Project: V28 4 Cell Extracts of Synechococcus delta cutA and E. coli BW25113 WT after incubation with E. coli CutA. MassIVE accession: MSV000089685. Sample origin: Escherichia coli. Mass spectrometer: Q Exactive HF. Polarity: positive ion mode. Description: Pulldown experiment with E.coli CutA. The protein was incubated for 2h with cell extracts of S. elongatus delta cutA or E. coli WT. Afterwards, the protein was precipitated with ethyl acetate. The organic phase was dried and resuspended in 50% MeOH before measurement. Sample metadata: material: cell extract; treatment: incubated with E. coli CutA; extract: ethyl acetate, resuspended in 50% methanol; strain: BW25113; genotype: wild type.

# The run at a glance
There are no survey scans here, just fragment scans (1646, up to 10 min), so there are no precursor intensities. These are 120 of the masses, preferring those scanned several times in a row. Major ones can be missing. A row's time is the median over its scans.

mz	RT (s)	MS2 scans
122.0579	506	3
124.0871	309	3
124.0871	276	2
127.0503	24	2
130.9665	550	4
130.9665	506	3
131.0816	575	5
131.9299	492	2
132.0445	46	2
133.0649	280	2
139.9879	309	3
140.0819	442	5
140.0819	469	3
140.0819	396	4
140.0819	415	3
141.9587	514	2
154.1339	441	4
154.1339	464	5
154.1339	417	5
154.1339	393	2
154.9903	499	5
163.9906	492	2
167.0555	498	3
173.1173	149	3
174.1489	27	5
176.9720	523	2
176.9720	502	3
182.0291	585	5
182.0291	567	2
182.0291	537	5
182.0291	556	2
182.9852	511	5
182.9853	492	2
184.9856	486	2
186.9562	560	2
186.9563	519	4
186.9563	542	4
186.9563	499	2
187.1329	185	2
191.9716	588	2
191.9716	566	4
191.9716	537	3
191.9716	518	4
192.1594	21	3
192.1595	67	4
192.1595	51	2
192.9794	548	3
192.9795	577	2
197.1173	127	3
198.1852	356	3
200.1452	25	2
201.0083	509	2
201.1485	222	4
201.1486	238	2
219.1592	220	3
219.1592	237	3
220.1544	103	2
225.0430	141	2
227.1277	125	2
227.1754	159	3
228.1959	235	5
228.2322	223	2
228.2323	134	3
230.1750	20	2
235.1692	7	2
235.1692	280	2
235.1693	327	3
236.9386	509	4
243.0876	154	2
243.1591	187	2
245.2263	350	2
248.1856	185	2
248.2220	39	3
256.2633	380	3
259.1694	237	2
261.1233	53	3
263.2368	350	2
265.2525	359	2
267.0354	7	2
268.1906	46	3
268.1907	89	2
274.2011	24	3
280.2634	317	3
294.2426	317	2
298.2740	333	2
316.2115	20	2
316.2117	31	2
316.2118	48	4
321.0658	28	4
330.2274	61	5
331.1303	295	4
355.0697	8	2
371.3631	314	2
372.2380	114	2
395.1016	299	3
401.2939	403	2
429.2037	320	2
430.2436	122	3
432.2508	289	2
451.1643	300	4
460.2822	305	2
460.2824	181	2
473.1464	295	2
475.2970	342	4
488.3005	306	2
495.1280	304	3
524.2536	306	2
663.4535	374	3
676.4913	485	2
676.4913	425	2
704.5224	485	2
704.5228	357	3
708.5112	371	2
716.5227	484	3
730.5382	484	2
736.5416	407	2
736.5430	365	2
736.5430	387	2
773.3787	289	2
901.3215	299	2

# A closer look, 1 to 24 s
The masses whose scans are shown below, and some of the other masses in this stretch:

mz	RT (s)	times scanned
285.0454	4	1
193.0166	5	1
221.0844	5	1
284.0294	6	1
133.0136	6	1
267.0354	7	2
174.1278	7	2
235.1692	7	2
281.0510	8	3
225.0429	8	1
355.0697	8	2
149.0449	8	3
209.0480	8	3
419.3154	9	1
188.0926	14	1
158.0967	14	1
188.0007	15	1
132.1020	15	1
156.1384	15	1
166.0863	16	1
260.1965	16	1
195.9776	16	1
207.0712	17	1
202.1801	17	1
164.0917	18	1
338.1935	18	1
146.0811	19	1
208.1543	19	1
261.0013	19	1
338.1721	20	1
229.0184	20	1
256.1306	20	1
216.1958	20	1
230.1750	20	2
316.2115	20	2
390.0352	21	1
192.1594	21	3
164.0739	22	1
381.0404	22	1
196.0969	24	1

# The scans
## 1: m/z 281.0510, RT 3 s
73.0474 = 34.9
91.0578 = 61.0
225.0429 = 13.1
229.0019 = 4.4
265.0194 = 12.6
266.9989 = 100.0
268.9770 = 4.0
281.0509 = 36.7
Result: Reads as siloxane background ion. Estimated probability 0.95.

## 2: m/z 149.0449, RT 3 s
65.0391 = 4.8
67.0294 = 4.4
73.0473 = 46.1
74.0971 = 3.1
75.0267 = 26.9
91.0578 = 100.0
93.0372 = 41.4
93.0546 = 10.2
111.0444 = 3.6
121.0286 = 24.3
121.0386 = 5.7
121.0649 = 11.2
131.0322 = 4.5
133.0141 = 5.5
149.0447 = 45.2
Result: By mass alone: 93.0546 C3H9O3+.

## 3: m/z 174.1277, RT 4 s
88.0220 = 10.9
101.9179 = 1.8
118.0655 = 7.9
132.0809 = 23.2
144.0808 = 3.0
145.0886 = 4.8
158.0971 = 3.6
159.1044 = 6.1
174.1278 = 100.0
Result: [M+H]+ of C12H15N, probably 2,2,4-Trimethyl-1,2-dihydroquinoline, CC1=CC(C)(C)Nc2ccccc21. Estimated probability 0.77. Likely class: Quinolines and derivatives.
Chance of each structure for C12H15N [M+H]+:
  2,2,4-Trimethyl-1,2-dihydroquinoline, CC1=CC(C)(C)Nc2ccccc21 (0.77)
  something else (0.23)
Annotated peaks:
  118.0655 = C8H8N+ (C4H8 lost)
  132.0809 = C9H10N+ (C3H6 lost)
  144.0808 = C10H10N+ (C2H6 lost)
  145.0886 = C10H11N+•
  158.0971 = C11H12N+ (CH4 lost)
  159.1044 = C11H13N+•
  174.1278 = C12H16N+ (precursor)

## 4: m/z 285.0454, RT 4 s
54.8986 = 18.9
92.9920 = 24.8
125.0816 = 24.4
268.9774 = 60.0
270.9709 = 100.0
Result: Reads as inorganic or metal-containing ion. Estimated probability 0.65.

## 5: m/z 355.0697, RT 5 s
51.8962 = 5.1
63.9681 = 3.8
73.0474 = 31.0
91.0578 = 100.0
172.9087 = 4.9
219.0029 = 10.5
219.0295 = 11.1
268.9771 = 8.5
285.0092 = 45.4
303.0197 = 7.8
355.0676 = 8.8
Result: Reads as siloxane background ion. Estimated probability 0.95.

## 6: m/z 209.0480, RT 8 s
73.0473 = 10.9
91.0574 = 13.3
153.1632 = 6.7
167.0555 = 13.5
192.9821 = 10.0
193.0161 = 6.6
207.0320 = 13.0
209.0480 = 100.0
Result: Reads as siloxane background ion. Estimated probability 0.95.

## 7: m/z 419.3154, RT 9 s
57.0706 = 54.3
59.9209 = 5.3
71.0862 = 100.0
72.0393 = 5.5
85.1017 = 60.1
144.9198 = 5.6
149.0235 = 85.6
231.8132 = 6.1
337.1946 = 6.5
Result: Likely formula C26H42O4 ([M+H]+, ion C26H43O4+). Estimated probability 0.97. Likely class: Benzene and substituted derivatives.
Annotated peaks:
  57.0706 = C4H9+
  71.0862 = C5H11+
  85.1017 = C6H13+
  149.0235 = C8H5O3+

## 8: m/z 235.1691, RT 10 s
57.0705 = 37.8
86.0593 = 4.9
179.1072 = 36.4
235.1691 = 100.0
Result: [M+H]+ of C15H22O2; probably 3,5-Ditert-butyl-4-hydroxybenzaldehyde, CC(C)(C)c1cc(C=O)cc(C(C)(C)C)c1O or a near isomer. Estimated probability 0.84.
Chance of each structure for C15H22O2 [M+H]+:
  3,5-Ditert-butyl-4-hydroxybenzaldehyde, CC(C)(C)c1cc(C=O)cc(C(C)(C)C)c1O (0.48)
  3,5-Di-tert-butylsalicylaldehyde, CC(C)(C)c1cc(C=O)c(O)c(C(C)(C)C)c1 (0.12)
  something else (0.40)
Annotated peaks:
  57.0705 = C4H9+ (C11H14O2 lost)
  179.1072 = C11H15O2+ (C4H8 lost)
  235.1691 = C15H23O2+ (precursor)

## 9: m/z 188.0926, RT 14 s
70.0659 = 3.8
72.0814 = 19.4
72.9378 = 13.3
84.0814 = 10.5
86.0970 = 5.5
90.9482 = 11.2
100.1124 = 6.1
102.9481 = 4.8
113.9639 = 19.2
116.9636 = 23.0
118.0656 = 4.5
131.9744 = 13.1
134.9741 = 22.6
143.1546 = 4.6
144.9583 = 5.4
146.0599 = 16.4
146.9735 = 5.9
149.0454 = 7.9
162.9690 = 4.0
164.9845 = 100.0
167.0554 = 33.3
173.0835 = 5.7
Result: Reads as siloxane background ion. A better scan would help confirm this. Estimated probability 0.93.

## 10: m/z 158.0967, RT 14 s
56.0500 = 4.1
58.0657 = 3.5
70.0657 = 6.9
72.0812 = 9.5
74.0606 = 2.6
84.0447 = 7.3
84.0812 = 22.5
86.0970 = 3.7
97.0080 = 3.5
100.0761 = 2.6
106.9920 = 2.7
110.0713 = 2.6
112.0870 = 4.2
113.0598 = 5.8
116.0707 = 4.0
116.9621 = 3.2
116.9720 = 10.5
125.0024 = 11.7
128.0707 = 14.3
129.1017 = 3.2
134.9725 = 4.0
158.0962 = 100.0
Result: Not annotated.

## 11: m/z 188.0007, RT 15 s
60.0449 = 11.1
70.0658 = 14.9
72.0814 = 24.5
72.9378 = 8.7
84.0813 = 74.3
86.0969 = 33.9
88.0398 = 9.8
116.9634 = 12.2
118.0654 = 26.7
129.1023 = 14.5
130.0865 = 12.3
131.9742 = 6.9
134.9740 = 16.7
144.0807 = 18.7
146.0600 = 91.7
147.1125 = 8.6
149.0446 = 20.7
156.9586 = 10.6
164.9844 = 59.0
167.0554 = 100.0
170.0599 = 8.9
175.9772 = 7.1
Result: Reads as inorganic or metal-containing ion. A better scan would help confirm this. Estimated probability 0.78.

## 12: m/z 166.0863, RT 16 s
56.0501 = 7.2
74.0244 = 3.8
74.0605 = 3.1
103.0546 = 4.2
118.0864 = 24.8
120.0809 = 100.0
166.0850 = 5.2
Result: [M+H]+ of C9H11NO2, probably Phenylalanine, NC(Cc1ccccc1)C(=O)O. Estimated probability 0.89. Likely class: Carboxylic acids and derivatives.
Chance of each structure for C9H11NO2 [M+H]+:
  Phenylalanine, NC(Cc1ccccc1)C(=O)O (0.89)
  something else (0.11)
Annotated peaks:
  56.0501 = C3H6N+ (C6H6O2 lost)
  103.0546 = C8H7+ (CH5NO2 lost)
  120.0809 = C8H10N+ phenylalanine immonium
  166.0850 = C9H12NO2+ (precursor)

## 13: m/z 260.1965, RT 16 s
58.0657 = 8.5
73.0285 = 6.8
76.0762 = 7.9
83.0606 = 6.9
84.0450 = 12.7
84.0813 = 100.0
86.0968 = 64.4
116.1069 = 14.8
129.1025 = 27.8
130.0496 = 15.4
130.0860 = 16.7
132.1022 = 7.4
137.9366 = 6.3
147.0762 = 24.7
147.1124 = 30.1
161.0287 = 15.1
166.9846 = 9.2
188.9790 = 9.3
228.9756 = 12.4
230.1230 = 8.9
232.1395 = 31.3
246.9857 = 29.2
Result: By mass alone: 132.1022 C6H14NO2+, 129.1025 C6H13N2O+, 116.1069 C6H14NO+, 86.0968 C5H12N+, 84.0813 C5H10N+, 84.0450 C4H6NO+, 83.0606 C4H7N2+, 76.0762 C3H10NO+, 73.0285 C3H5O2+, 58.0657 C3H8N+.

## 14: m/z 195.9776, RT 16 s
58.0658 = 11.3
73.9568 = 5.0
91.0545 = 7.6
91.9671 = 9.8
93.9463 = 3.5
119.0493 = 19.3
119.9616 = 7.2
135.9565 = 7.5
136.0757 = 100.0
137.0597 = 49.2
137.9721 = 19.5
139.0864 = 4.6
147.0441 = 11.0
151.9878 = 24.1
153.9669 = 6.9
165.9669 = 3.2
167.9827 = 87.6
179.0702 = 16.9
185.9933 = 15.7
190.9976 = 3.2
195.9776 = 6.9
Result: Reads as inorganic or metal-containing ion. A better scan would help confirm this. Estimated probability 0.78.

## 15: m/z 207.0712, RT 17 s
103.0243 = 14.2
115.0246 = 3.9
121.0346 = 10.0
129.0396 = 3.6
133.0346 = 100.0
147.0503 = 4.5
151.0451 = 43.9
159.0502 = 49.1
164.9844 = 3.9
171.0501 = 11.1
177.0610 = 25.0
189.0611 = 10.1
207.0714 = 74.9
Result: Neutral losses: H2O to 189.0611, CH2O to 177.0610, 2 H2O to 171.0501.

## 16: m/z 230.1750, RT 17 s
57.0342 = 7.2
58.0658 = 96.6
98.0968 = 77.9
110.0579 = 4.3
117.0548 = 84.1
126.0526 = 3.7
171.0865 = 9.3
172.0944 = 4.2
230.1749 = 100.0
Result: Tentatively CC1(C)CC2(CC(C)(C)N1)OCC(CO)O2 (C12H23NO3, [M+H]+). Estimated probability 0.70.
Chance of each structure for C12H23NO3 [M+H]+:
  CC1(C)CC2(CC(C)(C)N1)OCC(CO)O2 (0.70)
  8,8,10,10-tetramethyl-1,5-dioxa-9-azaspiro[5.5]undecan-3-ol, CC1(C)CC2(CC(C)(C)N1)OCC(O)CO2 (0.07)
  something else (0.23)
Annotated peaks:
  57.0342 = C3H5O+ (C9H19NO2 lost)
  58.0658 = C3H8N+ (C9H16O3 lost)
  98.0968 = C6H12N+ (C6H12O3 lost)
  117.0548 = C5H9O3+ (C7H15N lost)
  230.1749 = C12H24NO3+ (precursor)

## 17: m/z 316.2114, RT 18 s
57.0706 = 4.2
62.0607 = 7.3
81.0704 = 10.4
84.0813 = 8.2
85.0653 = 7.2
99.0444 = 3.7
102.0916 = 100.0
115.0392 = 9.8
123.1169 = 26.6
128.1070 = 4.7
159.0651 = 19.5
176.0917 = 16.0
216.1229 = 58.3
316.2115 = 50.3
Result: [M+H]+ of C16H29NO5; a weak lead is COC(=O)CCC(=O)OCCN1C(C)(C)CC(O)CC1(C)C or something close to it. Estimated probability 0.52.
Chance of each structure for C16H29NO5 [M+H]+:
  COC(=O)CCC(=O)OCCN1C(C)(C)CC(O)CC1(C)C (0.32)
  C=C(CC(=O)OC)OOCCN1C(C)(C)CC(O)CC1(C)C (0.06)
  COC(=O)CCC(=O)OCCN1C(C)(C)CCC(O)C1(C)C (0.05)
  COC(=O)CCC(=O)OC1CC(C)(C)N(CCO)C(C)(C)C1 (in silico) (0.03)
  something else (0.54)
Annotated peaks:
  57.0706 = C4H9+
  62.0607 = C2H8NO+
  81.0704 = C6H9+
  84.0813 = C5H10N+
  85.0653 = C5H9O+
  102.0916 = C5H12NO+
  115.0392 = C5H7O3+
  123.1169 = C9H15+ (C7H15NO5 lost)
  128.1070 = C7H14NO+ (C9H16O4 lost)
  159.0651 = C7H11O4+ (C9H19NO lost)
  176.0917 = C7H14NO4+ (C9H16O lost)
  216.1229 = C10H18NO4+ (C6H12O lost)
  316.2115 = C16H30NO5+ (precursor)

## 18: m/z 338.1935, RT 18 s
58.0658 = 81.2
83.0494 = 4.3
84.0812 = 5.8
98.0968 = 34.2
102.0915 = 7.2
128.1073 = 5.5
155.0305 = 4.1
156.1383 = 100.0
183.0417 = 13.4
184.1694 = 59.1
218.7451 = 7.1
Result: Appears at about the same time as scan 17, and the two masses fit one molecule, C16H29NO5, as [M+H]+ there and [M+Na]+ here. [M+Na]+ of C16H29NO5; a weak lead is COC(=O)CCC(=O)OCCN1C(C)(C)CC(O)CC1(C)C or something close to it. This ion alone may not settle the call. Estimated probability 0.52.
Annotated peaks:
  58.0658 = C3H8N+
  83.0494 = C5H7O+
  84.0812 = C5H10N+
  98.0968 = C6H12N+
  102.0915 = C5H12NO+
  128.1073 = C7H14NO+
  156.1383 = C9H18NO+ (C7H11NaO4 lost)
  184.1694 = C11H22NO+ (C5H7NaO4 lost)

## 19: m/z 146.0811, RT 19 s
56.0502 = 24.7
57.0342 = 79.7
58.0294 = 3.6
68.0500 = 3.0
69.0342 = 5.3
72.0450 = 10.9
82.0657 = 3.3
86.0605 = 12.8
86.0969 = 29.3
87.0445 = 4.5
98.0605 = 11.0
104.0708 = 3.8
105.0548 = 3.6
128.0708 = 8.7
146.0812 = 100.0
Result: Likely formula C6H11NO3 ([M+H]+, ion C6H12NO3+). Estimated probability 0.85.
Chance of each structure for C6H11NO3 [M+H]+:
  [4-(hydroxymethyl)-2-methyl-5H-1,3-oxazol-4-yl]methanol, CC1=NC(CO)(CO)CO1 (0.23)
  OCC12COCN1COC2 (0.05)
  something else (0.72)
Annotated peaks:
  56.0502 = C3H6N+ (C3H6O3 lost)
  57.0342 = C3H5O+ (C3H7NO2 lost)
  58.0294 = C2H4NO+ (C4H8O2 lost)
  69.0342 = C4H5O+ (C2H7NO2 lost)
  72.0450 = C3H6NO+ (C3H6O2 lost)
  82.0657 = C5H8N+ (CH2O2 + H2O lost)
  86.0605 = C4H8NO+ (C2H4O2 lost)
  87.0445 = C4H7O2+ (C2H5NO lost)
  98.0605 = C5H8NO+ (CH4O2 lost)
  104.0708 = C4H10NO2+ (C2H2O lost)
  105.0548 = C4H9O3+ (C2H3N lost)
  128.0708 = C6H10NO2+ (H2O lost)
  146.0812 = C6H12NO3+ (precursor)

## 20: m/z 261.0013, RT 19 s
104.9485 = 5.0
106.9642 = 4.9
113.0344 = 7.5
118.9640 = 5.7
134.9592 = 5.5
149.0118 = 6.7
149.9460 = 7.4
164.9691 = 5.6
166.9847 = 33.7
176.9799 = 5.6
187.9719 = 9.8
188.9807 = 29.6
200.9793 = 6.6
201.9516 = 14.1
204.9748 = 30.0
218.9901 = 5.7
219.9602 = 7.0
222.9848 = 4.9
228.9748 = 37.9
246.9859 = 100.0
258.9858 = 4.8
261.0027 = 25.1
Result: Reads as inorganic or metal-containing ion. Estimated probability 0.65.

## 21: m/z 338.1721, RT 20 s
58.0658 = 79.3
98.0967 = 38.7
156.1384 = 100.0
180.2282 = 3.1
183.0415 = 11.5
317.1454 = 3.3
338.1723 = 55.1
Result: By mass alone: 156.1384 C9H18NO+, 98.0967 C6H12N+.

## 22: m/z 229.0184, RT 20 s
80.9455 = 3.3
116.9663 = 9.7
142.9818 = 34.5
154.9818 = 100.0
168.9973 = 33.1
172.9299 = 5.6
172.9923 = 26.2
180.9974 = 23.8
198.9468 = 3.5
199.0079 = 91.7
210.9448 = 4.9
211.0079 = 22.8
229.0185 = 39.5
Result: Neutral losses: H2O to 211.0079, CH2O to 199.0079, C2H4O2 to 168.9973.

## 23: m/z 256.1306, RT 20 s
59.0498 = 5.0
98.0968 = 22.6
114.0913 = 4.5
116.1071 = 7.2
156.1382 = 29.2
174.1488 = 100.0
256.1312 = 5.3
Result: By mass alone: 174.1488 C9H20NO2+, 156.1382 C9H18NO+, 116.1071 C6H14NO+, 98.0968 C6H12N+. Candidate ion formulas, none certain: C9H23NO5P+, score 0.11.

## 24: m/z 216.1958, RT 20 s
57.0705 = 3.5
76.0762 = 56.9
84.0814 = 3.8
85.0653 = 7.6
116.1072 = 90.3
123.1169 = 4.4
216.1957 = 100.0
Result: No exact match. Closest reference: 4-Hydroxy-1-(2-hydroxyethyl)-2,2,6,6-tetramethylpiperidine, CC1(C)CC(O)CC(C)(C)N1CCO ([M+H]+ 202.1802), shifted by +14.0157 (+CH2). That gives C12H25NO2 ([M+H]+). Probably one more CH2 (methylated form or homolog); the site is not known. The link is tentative.
Annotated peaks:
  57.0705 = C4H9+ (C8H17NO2 lost)
  76.0762 = C3H10NO+ (C9H16O lost)
  84.0814 = C5H10N+ (C7H16O2 lost)
  85.0653 = C5H9O+ (C7H17NO lost)
  116.1072 = C6H14NO+ (C6H12O lost)
  123.1169 = C9H15+
  216.1957 = C12H26NO2+ (precursor)

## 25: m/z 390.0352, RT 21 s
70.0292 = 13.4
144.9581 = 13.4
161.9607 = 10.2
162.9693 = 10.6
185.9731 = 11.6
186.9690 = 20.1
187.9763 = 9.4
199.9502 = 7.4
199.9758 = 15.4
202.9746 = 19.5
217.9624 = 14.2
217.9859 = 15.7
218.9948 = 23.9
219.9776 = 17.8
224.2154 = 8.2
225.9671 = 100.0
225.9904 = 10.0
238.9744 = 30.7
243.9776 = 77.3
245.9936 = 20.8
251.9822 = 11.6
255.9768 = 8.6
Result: Reads as inorganic or metal-containing ion. Estimated probability 0.80.

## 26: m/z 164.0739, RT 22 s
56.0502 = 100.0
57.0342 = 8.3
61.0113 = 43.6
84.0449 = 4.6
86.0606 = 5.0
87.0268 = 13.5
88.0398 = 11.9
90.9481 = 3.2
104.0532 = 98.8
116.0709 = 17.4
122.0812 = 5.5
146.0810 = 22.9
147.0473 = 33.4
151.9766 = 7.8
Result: Level 2: Methionine methyl ester | C6H13NO2S | [M+H]+ | COC(=O)C(N)CCSC.
Annotated peaks:
  56.0502 = C3H6N+ (C3H8O2S lost)
  61.0113 = C2H5S+ (C4H9NO2 lost)
  84.0449 = C4H6NO+
  87.0268 = C4H7S+ (C2H7NO2 lost)
  88.0398 = C3H6NO2+ (C3H8S lost)
  104.0532 = C4H10NS+ (C2H4O2 lost)
  116.0709 = C5H10NO2+ (CH4S lost)
  147.0473 = C6H11O2S+ (NH3 lost)

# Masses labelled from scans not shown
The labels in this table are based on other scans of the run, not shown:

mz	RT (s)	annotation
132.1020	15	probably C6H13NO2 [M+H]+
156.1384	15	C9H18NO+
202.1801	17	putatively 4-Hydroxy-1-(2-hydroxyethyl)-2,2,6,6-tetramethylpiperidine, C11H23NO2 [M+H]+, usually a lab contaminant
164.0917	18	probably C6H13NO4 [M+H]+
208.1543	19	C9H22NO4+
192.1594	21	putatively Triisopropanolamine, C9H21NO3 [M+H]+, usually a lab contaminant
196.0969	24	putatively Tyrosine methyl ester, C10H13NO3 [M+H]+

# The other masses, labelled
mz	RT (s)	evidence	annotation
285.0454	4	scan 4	probably an inorganic or metal-containing ion
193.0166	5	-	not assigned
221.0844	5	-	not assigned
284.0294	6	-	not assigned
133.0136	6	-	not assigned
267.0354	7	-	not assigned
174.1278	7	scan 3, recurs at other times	likely 2,2,4-Trimethyl-1,2-dihydroquinoline, C12H15N [M+H]+, usually a lab contaminant (perhaps background, or a peak's tail)
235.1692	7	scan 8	likely 3,5-Ditert-butyl-4-hydroxybenzaldehyde or an isomer, C15H22O2 [M+H]+, usually a lab contaminant
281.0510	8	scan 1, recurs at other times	probably a siloxane background ion (perhaps background, or a peak's tail)
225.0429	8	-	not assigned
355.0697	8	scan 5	probably a siloxane background ion
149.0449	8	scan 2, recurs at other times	not assigned (perhaps background, or a peak's tail)
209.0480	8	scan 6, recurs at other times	probably a siloxane background ion (perhaps background, or a peak's tail)
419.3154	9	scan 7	probably C26H42O4 [M+H]+
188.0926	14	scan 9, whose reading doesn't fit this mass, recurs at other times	not assigned (perhaps background, or a peak's tail)
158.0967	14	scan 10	not assigned
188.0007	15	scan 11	probably an inorganic or metal-containing ion
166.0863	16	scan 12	likely Phenylalanine, C9H11NO2 [M+H]+
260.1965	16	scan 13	not assigned
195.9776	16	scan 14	probably an inorganic or metal-containing ion
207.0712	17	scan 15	not assigned
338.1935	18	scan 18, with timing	probably [M+Na]+ of the molecule that gives 316.2115 (tentatively COC(=O)CCC(=O)OCCN1C(C)(C)CC(O)CC1(C)C or an isomer), usually a lab contaminant
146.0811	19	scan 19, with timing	probably [M+H-H2O]+ of the molecule that gives 164.0917 (C6H13NO4)
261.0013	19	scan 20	probably an inorganic or metal-containing ion
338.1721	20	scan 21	not assigned
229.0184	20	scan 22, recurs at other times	not assigned (perhaps background, or a peak's tail)
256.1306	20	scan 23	not assigned
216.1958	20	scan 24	probably C12H25NO2 [M+H]+
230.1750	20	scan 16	tentatively CC1(C)CC2(CC(C)(C)N1)OCC(CO)O2, C12H23NO3 [M+H]+
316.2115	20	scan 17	tentatively COC(=O)CCC(=O)OCCN1C(C)(C)CC(O)CC1(C)C or an isomer, C16H29NO5 [M+H]+, usually a lab contaminant
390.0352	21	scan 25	probably an inorganic or metal-containing ion
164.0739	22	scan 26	putatively Methionine methyl ester, C6H13NO2S [M+H]+
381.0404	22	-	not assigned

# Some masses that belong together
- At 18 s, 2 masses probably come from one molecule, C6H13NO4: 164.0917 [M+H]+ and 146.0811 [M+H-H2O]+.
- At 20 s, 2 masses probably come from one molecule, tentatively COC(=O)CCC(=O)OCCN1C(C)(C)CC(O)CC1(C)C or an isomer (C16H29NO5), usually a lab contaminant: 316.2115 [M+H]+ and 338.1935 [M+Na]+.